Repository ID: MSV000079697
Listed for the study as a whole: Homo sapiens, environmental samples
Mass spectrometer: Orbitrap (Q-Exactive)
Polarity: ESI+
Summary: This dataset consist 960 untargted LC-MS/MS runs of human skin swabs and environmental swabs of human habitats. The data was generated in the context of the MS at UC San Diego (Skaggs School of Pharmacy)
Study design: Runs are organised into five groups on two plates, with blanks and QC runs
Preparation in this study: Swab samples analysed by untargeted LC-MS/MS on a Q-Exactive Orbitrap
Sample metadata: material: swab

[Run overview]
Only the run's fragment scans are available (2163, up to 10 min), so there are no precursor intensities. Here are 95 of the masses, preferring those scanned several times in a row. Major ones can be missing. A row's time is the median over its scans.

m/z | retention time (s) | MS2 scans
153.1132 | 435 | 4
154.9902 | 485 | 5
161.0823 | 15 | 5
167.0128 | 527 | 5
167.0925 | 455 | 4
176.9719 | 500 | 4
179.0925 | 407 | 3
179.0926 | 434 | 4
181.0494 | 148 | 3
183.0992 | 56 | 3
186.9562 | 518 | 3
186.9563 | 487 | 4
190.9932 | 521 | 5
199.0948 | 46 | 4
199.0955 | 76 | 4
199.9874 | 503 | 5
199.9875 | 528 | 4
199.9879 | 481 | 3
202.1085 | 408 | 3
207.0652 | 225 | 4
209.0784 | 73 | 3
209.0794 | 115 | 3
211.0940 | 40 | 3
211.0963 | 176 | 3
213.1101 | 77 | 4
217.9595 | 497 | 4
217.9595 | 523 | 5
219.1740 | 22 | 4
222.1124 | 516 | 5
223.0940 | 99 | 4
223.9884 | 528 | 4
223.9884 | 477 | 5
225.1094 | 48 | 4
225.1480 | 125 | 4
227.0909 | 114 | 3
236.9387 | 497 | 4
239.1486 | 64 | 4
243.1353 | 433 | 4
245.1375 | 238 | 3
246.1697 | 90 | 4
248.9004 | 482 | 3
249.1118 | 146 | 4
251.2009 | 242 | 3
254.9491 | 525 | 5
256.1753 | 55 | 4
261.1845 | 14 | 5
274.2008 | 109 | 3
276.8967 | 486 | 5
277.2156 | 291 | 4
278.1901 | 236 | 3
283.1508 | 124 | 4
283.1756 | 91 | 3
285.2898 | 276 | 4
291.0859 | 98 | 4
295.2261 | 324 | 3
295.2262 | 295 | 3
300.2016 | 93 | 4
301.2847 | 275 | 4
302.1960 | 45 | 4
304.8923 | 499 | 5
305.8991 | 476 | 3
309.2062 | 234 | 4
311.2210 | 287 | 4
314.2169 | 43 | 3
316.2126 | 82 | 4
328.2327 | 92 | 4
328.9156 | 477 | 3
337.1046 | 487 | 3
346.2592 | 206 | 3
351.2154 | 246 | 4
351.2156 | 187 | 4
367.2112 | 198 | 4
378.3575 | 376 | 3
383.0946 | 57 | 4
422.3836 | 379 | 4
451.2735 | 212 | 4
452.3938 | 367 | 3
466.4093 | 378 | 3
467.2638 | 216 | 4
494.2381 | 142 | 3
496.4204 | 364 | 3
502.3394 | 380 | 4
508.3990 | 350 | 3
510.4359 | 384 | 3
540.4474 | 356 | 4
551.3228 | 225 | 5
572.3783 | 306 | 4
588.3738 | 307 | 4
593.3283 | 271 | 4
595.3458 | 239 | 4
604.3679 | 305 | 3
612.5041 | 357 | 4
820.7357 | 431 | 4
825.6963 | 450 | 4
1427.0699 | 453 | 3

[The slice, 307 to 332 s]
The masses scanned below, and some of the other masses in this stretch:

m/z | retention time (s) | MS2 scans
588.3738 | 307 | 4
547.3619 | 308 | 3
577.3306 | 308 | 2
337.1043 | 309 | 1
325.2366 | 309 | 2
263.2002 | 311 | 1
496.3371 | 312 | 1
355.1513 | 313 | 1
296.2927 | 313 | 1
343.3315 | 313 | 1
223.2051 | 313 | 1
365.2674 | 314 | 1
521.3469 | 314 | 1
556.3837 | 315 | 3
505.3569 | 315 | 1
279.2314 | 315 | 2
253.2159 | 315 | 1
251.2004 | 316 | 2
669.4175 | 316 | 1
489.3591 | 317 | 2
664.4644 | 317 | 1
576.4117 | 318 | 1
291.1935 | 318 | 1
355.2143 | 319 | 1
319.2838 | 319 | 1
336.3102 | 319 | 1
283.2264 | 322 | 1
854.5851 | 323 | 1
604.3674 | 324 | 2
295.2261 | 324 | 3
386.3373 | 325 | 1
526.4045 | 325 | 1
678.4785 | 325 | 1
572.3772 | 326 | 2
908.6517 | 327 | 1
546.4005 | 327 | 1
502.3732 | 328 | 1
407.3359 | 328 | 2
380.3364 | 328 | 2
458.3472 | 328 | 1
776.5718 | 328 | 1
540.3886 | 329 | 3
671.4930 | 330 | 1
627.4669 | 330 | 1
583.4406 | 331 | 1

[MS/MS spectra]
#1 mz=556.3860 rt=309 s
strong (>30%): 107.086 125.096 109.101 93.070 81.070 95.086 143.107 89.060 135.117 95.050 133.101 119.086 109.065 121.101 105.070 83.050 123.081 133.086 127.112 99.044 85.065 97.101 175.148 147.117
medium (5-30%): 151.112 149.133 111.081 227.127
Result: Small ions: 149.133 C11H17+, 147.117 C11H15+, 135.117 C10H15+, 133.101 C10H13+, 133.086 C6H13O3+, 127.112 C8H15O+, 125.096 C8H13O+, 123.081 C8H11O+, 121.101 C9H13+, 119.086 C9H11+, 111.081 C7H11O+, 109.101 C8H13+, 109.065 C7H9O+, 107.086 C8H11+, 105.070 C8H9+, 99.044 C5H7O2+, 97.101 C7H13+, 95.086 C7H11+, 95.050 C6H7O+, 93.070 C7H9+, 89.060 C4H9O2+, 85.065 C5H9O+, 83.050 C5H7O+, 81.070 C6H9+. Ranked ion formulas (unconfirmed): C30H54NO8+ 0.17. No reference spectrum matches. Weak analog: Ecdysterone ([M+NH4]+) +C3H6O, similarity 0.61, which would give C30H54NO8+.

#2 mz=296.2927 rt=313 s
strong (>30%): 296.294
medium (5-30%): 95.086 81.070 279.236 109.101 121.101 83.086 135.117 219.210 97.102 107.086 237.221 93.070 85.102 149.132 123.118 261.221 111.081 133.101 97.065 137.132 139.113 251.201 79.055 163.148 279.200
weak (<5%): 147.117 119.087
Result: Precursor loses C3H9N to 237.221. Small ions: 95.086 C7H11+, 93.070 C7H9+, 85.102 C6H13+, 83.086 C6H11+, 81.070 C6H9+, 79.055 C6H7+. No formula scored well. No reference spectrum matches.

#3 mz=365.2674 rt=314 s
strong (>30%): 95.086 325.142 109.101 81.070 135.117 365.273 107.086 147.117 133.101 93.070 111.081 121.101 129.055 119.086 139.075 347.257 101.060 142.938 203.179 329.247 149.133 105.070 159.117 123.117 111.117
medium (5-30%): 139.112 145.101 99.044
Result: Precursor loses H2O to 347.257, 2 H2O to 329.247. Small ions: 159.117 C12H15+, 149.133 C11H17+, 147.117 C11H15+, 145.101 C11H13+, 135.117 C10H15+, 133.101 C10H13+, 129.055 C6H9O3+, 123.117 C9H15+, 121.101 C9H13+, 119.086 C9H11+, 111.117 C8H15+, 111.081 C7H11O+, 109.101 C8H13+, 107.086 C8H11+, 105.070 C8H9+, 101.060 C5H9O2+, 99.044 C5H7O2+, 95.086 C7H11+, 93.070 C7H9+, 81.070 C6H9+. No formula scored well. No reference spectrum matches.

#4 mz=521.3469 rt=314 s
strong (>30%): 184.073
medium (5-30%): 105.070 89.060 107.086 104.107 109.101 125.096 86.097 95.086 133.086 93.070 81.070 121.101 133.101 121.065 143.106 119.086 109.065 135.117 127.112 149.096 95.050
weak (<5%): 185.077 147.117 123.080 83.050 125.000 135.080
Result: Small ions: 149.096 C10H13O+, 135.117 C10H15+, 133.101 C10H13+, 133.086 C6H13O3+, 125.096 C8H13O+, 121.101 C9H13+, 121.065 C8H9O+, 119.086 C9H11+, 109.101 C8H13+, 109.065 C7H9O+, 107.086 C8H11+, 105.070 C8H9+, 104.107 C5H14NO+, 95.086 C7H11+, 95.050 C6H7O+, 93.070 C7H9+, 89.060 C4H9O2+, 86.097 C5H12N+, 81.070 C6H9+. No formula scored well. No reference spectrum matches.

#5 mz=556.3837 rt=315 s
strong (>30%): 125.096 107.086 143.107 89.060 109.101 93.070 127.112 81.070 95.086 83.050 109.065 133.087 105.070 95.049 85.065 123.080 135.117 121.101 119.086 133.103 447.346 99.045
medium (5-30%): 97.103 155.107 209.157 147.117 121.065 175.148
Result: Tentative composition C30H54NO8+. The call may need more than this one scan. Estimated probability 0.51.
Annotated peaks:
- 81.070 = C6H9+
- 83.050 = C5H7O+
- 85.065 = C5H9O+
- 93.070 = C7H9+
- 95.049 = C6H7O+
- 95.086 = C7H11+
- 105.070 = C8H9+
- 107.086 = C8H11+
- 109.065 = C7H9O+
- 109.101 = C8H13+
- 119.086 = C9H11+
- 121.065 = C8H9O+
- 121.101 = C9H13+
- 123.080 = C8H11O+
- 125.096 = C8H13O+
- 127.112 = C8H15O+
- 135.117 = C10H15+
- 143.107 = C8H15O2+
- 147.117 = C11H15+
- 155.107 = C9H15O2+
- 175.148 = C13H19+
- 447.346 = C28H47O4+

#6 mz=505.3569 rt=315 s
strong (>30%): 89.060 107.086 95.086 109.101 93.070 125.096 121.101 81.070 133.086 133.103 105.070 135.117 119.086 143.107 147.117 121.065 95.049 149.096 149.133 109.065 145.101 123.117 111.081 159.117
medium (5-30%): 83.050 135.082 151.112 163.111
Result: Small ions: 159.117 C12H15+, 149.133 C11H17+, 149.096 C10H13O+, 147.117 C11H15+, 145.101 C11H13+, 135.117 C10H15+, 133.086 C6H13O3+, 125.096 C8H13O+, 123.117 C9H15+, 121.101 C9H13+, 121.065 C8H9O+, 119.086 C9H11+, 111.081 C7H11O+, 109.101 C8H13+, 109.065 C7H9O+, 107.086 C8H11+, 105.070 C8H9+, 95.086 C7H11+, 95.049 C6H7O+, 93.070 C7H9+, 89.060 C4H9O2+, 83.050 C5H7O+, 81.070 C6H9+. No formula scored well. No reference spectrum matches.

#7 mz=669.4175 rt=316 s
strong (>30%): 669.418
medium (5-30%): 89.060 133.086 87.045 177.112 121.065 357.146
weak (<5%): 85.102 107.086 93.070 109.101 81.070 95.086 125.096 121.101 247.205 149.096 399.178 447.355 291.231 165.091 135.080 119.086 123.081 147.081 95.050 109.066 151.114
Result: Likely formula C34H62O11 ([M+Na]+, ion C34H62NaO11+). Another ion of the same compound would help confirm this. Estimated probability 0.74.
Annotated peaks:
- 81.070 = C6H9+
- 85.102 = C6H13+
- 87.045 = C4H7O2+
- 89.060 = C4H9O2+
- 93.070 = C7H9+
- 95.050 = C6H7O+
- 95.086 = C7H11+
- 107.086 = C8H11+
- 109.101 = C8H13+
- 119.086 = C9H11+
- 121.065 = C8H9O+
- 121.101 = C9H13+
- 123.081 = C8H11O+
- 125.096 = C8H13O+
- 133.086 = C6H13O3+
- 135.080 = C9H11O+
- 147.081 = C10H11O+
- 149.096 = C10H13O+
- 165.091 = C10H13O2+
- 177.112 = C8H17O4+
- 247.205 = C17H27O+
- 669.418 = precursor

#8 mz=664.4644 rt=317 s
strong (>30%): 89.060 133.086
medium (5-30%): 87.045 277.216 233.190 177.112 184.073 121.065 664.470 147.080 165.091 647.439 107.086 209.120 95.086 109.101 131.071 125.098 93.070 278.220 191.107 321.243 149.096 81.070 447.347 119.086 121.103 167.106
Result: Elutes with scan 7, and the two masses fit one molecule, C34H62O11, as [M+Na]+ there and [M+NH4]+ here. That would make the ion C34H66NO11+.
Structure candidates for C34H62O11 [M+NH4]+, most likely first:
- Oxtoxynol-10, CC(C)(C)CC(C)(C)c1ccc(OCCOCCOCCOCCOCCOCCOCCOCCOCCOCCO)cc1, p=0.28
- CCCCCCCCc1ccc(OCCOCCOCCOCCOCCOCCOCCOCCOCCOCCO)cc1, p=0.10
- other, p=0.62
Annotated peaks:
- 81.070 = C6H9+
- 87.045 = C4H7O2+
- 89.060 = C4H9O2+
- 93.070 = C7H9+
- 95.086 = C7H11+
- 107.086 = C8H11+
- 109.101 = C8H13+
- 119.086 = C9H11+
- 121.065 = C8H9O+
- 131.071 = C6H11O3+
- 133.086 = C6H13O3+
- 147.080 = C10H11O+
- 149.096 = C10H13O+
- 165.091 = C10H13O2+
- 167.106 = C10H15O2+
- 177.112 = C8H17O4+
- 191.107 = C12H15O2+
- 209.120 = C15H15N+•
- 233.190 = C16H25O+
- 277.216 = C18H29O2+
- 321.243 = C20H33O3+
- 647.439 = C34H63O11+ loss of NH3
- 664.470 = precursor

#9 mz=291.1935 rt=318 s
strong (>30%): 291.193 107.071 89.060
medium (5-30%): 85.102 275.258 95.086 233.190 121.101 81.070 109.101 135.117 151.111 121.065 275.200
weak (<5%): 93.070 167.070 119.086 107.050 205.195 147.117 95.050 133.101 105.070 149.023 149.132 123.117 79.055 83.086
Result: Tentative composition C16H28NaO3+. This scan alone may not settle the call. Estimated probability 0.73.
Annotated peaks:
- 79.055 = C6H7+
- 81.070 = C6H9+
- 83.086 = C6H11+
- 85.102 = C6H13+
- 93.070 = C7H9+
- 95.050 = C6H7O+
- 95.086 = C7H11+
- 105.070 = C8H9+
- 107.050 = C7H7O+
- 107.071 = C4H11O3+
- 109.101 = C8H13+
- 119.086 = C9H11+
- 121.065 = C8H9O+
- 121.101 = C9H13+
- 123.117 = C9H15+
- 133.101 = C10H13+
- 135.117 = C10H15+
- 147.117 = C11H15+
- 149.132 = C11H17+
- 151.111 = C10H15O+
- 205.195 = C15H25+ loss of CH3NaO3
- 233.190 = C16H25O+
- 291.193 = precursor

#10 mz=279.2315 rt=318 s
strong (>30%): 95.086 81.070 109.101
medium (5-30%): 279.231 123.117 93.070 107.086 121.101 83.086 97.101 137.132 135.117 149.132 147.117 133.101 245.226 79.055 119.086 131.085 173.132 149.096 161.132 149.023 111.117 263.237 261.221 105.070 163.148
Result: Likely the lipid FA 18:3 (C18H30O2, [M+H]+). Estimated probability 0.82.
Annotated peaks:
- 79.055 = C6H7+
- 81.070 = C6H9+
- 83.086 = C6H11+
- 93.070 = C7H9+
- 95.086 = C7H11+
- 97.101 = C7H13+
- 105.070 = C8H9+
- 107.086 = C8H11+
- 109.101 = C8H13+
- 111.117 = C8H15+
- 119.086 = C9H11+
- 121.101 = C9H13+
- 123.117 = C9H15+
- 131.085 = C10H11+
- 133.101 = C10H13+
- 135.117 = C10H15+
- 137.132 = C10H17+
- 147.117 = C11H15+
- 149.096 = C10H13O+
- 149.132 = C11H17+
- 161.132 = C12H17+
- 163.148 = C12H19+
- 261.221 = C18H29O+ loss of H2O
- 279.231 = precursor

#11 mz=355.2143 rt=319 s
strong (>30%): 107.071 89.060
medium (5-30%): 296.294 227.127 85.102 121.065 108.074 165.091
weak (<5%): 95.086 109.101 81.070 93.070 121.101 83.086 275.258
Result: Tentatively 2-(2-dodecoxyethoxy)ethyl hydrogen sulfate, CCCCCCCCCCCCOCCOCCOS(=O)(=O)O or a related isomer (C16H34O6S, [M+H]+). Estimated probability 0.54.
Annotated peaks:
- 85.102 = C6H13+
- 89.060 = C4H9O2+
- 95.086 = C7H11+
- 107.071 = C4H11O3+
- 109.101 = C8H13+
- 121.065 = C8H9O+
- 165.091 = C10H13O2+

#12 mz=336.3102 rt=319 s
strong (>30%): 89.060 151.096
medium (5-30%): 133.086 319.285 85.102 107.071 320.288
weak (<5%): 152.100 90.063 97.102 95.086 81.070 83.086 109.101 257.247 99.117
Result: Likely Triethylene Glycol Monododecyl Ether, CCCCCCCCCCCCOCCOCCOCCO or a close isomer (C18H38O4, [M+NH4]+). Estimated probability 0.71.
Annotated peaks:
- 85.102 = C6H13+
- 107.071 = C4H11O3+
- 151.096 = C6H15O4+
- 319.285 = C18H39O4+ loss of NH3

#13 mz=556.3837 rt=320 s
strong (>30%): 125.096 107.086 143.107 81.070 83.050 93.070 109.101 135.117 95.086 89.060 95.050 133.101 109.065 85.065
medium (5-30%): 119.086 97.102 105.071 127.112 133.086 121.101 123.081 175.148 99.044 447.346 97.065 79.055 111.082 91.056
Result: Ranked ion formulas (unconfirmed): C30H54NO8+ 0.78. If C30H54NO8+: fragments: 447.346 C28H47O4+, 175.148 C13H19+, 143.107 C8H15O2+, 135.117 C10H15+, 133.101 C10H13+, 127.112 C8H15O+, 125.096 C8H13O+, 123.081 C8H11O+, 121.101 C9H13+, 119.086 C9H11+, 109.101 C8H13+, 109.065 C7H9O+, 107.086 C8H11+, 99.044 C5H7O2+, 97.102 C7H13+, 97.065 C6H9O+, 95.086 C7H11+, 95.050 C6H7O+, 93.070 C7H9+, 85.065 C5H9O+, 83.050 C5H7O+, 81.070 C6H9+, 79.055 C6H7+. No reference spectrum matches. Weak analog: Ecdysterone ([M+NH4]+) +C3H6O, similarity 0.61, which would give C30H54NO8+.

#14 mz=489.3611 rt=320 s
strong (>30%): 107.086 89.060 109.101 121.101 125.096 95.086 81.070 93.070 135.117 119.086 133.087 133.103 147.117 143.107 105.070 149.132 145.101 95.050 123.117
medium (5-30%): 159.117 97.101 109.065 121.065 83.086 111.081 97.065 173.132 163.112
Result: Likely formula C26H46O7 ([M+NH4]+, ion C26H50NO7+). The selected precursor is its M+1 isotope peak. Estimated probability 0.80.

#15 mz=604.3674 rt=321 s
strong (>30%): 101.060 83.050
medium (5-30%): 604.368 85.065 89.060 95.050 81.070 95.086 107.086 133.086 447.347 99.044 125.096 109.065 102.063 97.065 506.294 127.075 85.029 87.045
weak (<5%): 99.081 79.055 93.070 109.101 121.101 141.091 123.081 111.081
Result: Tentative composition C30H54NO11+.
Annotated peaks:
- 79.055 = C6H7+
- 81.070 = C6H9+
- 83.050 = C5H7O+
- 85.029 = C4H5O2+
- 85.065 = C5H9O+
- 87.045 = C4H7O2+
- 89.060 = C4H9O2+
- 93.070 = C7H9+
- 95.050 = C6H7O+
- 95.086 = C7H11+
- 97.065 = C6H9O+
- 99.044 = C5H7O2+
- 99.081 = C6H11O+
- 101.060 = C5H9O2+
- 107.086 = C8H11+
- 109.065 = C7H9O+
- 109.101 = C8H13+
- 125.096 = C8H13O+
- 127.075 = C7H11O2+
- 133.086 = C6H13O3+
- 447.347 = C28H47O4+
- 506.294 = C24H44NO10+ loss of C6H10O
- 604.368 = precursor

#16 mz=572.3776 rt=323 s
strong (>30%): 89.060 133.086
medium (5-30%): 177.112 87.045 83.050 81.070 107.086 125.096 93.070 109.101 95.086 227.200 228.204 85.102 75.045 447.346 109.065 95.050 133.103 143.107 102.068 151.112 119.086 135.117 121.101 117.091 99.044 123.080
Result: Tentative composition C30H54NO9+. Another ion of the same compound would help confirm this. Estimated probability 0.63.
Annotated peaks:
- 75.045 = C3H7O2+
- 81.070 = C6H9+
- 83.050 = C5H7O+
- 85.102 = C6H13+
- 87.045 = C4H7O2+
- 89.060 = C4H9O2+
- 93.070 = C7H9+
- 95.050 = C6H7O+
- 95.086 = C7H11+
- 99.044 = C5H7O2+
- 107.086 = C8H11+
- 109.065 = C7H9O+
- 109.101 = C8H13+
- 117.091 = C6H13O2+
- 119.086 = C9H11+
- 121.101 = C9H13+
- 123.080 = C8H11O+
- 125.096 = C8H13O+
- 133.086 = C6H13O3+
- 135.117 = C10H15+
- 143.107 = C8H15O2+
- 151.112 = C10H15O+
- 177.112 = C8H17O4+
- 227.200 = C14H27O2+
- 447.346 = C28H47O4+

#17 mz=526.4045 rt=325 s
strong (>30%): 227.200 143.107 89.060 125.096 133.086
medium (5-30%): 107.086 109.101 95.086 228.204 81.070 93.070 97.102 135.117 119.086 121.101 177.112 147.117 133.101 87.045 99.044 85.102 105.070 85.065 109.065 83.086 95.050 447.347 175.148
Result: Small ions: 147.117 C11H15+, 135.117 C10H15+, 133.101 C10H13+, 133.086 C6H13O3+, 125.096 C8H13O+, 121.101 C9H13+, 119.086 C9H11+, 109.101 C8H13+, 109.065 C7H9O+, 107.086 C8H11+, 105.070 C8H9+, 99.044 C5H7O2+, 97.102 C7H13+, 95.086 C7H11+, 95.050 C6H7O+, 93.070 C7H9+, 89.060 C4H9O2+, 87.045 C4H7O2+, 85.102 C6H13+, 85.065 C5H9O+, 83.086 C6H11+, 81.070 C6H9+. No formula scored well. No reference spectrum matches.

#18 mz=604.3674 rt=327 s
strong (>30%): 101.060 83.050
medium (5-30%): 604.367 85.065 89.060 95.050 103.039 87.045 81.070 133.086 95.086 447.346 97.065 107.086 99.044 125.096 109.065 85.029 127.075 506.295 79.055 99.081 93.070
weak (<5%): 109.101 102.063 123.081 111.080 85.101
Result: Ranked ion formulas (unconfirmed): C30H54NO11+ 0.60. If C30H54NO11+: assigned ions: 506.295 C24H44NO10+, 447.346 C28H47O4+, 133.086 C6H13O3+, 127.075 C7H11O2+, 125.096 C8H13O+, 123.081 C8H11O+, 109.101 C8H13+, 109.065 C7H9O+, 107.086 C8H11+, 103.039 C4H7O3+, 101.060 C5H9O2+, 99.081 C6H11O+, 99.044 C5H7O2+, 97.065 C6H9O+, 95.086 C7H11+, 95.050 C6H7O+, 93.070 C7H9+, 89.060 C4H9O2+, 87.045 C4H7O2+, 85.065 C5H9O+, 85.029 C4H5O2+, 83.050 C5H7O+, 81.070 C6H9+, 79.055 C6H7+. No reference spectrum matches.

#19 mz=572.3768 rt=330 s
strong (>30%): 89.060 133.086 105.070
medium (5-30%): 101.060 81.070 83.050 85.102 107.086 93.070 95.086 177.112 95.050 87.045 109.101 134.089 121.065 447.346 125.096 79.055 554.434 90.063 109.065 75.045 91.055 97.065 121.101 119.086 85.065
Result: Small ions: 125.096 C8H13O+, 121.101 C9H13+, 121.065 C8H9O+, 119.086 C9H11+, 109.101 C8H13+, 109.065 C7H9O+, 107.086 C8H11+, 105.070 C8H9+, 101.060 C5H9O2+, 97.065 C6H9O+, 95.086 C7H11+, 95.050 C6H7O+, 93.070 C7H9+, 91.055 C7H7+, 89.060 C4H9O2+, 87.045 C4H7O2+, 85.102 C6H13+, 85.065 C5H9O+, 83.050 C5H7O+, 81.070 C6H9+, 79.055 C6H7+, 75.045 C3H7O2+. Ranked ion formulas (unconfirmed): C30H54NO9+ 0.18. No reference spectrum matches.

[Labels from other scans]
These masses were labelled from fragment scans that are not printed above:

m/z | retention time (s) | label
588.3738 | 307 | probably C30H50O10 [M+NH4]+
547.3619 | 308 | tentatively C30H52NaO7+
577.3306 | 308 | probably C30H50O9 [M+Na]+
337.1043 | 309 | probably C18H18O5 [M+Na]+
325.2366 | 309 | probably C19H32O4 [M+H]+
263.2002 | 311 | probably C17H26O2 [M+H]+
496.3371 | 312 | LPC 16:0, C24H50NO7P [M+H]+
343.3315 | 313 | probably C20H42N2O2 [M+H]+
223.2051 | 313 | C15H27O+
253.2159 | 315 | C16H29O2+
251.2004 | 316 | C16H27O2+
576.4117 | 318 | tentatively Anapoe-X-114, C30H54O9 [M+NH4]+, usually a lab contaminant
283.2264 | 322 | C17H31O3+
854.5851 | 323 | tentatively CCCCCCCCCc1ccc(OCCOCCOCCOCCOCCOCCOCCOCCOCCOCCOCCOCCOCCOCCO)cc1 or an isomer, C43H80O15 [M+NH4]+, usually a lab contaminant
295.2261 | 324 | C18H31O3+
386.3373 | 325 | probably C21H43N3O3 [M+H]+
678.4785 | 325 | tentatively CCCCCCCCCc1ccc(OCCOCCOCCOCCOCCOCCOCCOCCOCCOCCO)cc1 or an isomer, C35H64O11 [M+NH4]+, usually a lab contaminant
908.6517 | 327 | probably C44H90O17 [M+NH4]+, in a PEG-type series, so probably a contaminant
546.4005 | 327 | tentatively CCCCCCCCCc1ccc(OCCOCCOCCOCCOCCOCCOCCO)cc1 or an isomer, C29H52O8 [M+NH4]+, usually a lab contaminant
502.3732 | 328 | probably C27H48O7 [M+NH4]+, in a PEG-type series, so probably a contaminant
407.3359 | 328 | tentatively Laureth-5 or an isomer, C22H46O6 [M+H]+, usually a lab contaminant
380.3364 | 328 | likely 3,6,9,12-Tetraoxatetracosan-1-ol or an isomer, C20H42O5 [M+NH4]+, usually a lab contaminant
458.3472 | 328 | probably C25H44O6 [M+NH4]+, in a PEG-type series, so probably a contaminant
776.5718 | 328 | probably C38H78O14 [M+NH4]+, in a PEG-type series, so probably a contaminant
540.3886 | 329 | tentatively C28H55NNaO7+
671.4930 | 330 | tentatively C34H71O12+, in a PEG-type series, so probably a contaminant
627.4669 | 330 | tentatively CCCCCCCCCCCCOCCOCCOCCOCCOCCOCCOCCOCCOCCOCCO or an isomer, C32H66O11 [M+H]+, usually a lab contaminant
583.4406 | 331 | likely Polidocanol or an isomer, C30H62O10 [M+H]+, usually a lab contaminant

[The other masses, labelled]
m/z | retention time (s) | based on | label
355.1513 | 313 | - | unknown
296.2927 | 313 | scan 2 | unknown
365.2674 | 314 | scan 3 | unknown
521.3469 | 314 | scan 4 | unknown
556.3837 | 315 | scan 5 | tentatively C30H54NO8+
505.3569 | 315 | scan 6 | unknown
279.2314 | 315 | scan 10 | likely FA 18:3, C18H30O2 [M+H]+
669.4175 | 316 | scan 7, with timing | probably [M+Na]+ of the molecule that gives 664.4644 (C34H62O11)
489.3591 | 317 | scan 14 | perhaps an isotope peak of C26H50NO7+
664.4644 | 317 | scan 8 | probably C34H62O11 [M+NH4]+
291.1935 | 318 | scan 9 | tentatively C16H28NaO3+
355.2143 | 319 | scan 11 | tentatively 2-(2-dodecoxyethoxy)ethyl hydrogen sulfate or an isomer, C16H34O6S [M+H]+, usually a lab contaminant
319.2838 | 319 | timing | probably [M+H]+ of the molecule that gives 336.3102 (likely Triethylene Glycol Monododecyl Ether or an isomer), usually a lab contaminant
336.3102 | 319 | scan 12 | likely Triethylene Glycol Monododecyl Ether or an isomer, C18H38O4 [M+NH4]+, usually a lab contaminant
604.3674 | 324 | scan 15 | tentatively C30H54NO11+
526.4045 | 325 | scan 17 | unknown
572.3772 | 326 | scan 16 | tentatively C30H54NO9+

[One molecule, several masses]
- At 317 s, 2 masses probably come from one molecule, C34H62O11: 664.4644 [M+NH4]+ and 669.4175 [M+Na]+.
- At 319 s, 2 masses probably come from one molecule, likely Triethylene Glycol Monododecyl Ether or an isomer (C18H38O4), usually a lab contaminant: 336.3102 [M+NH4]+ and 319.2838 [M+H]+.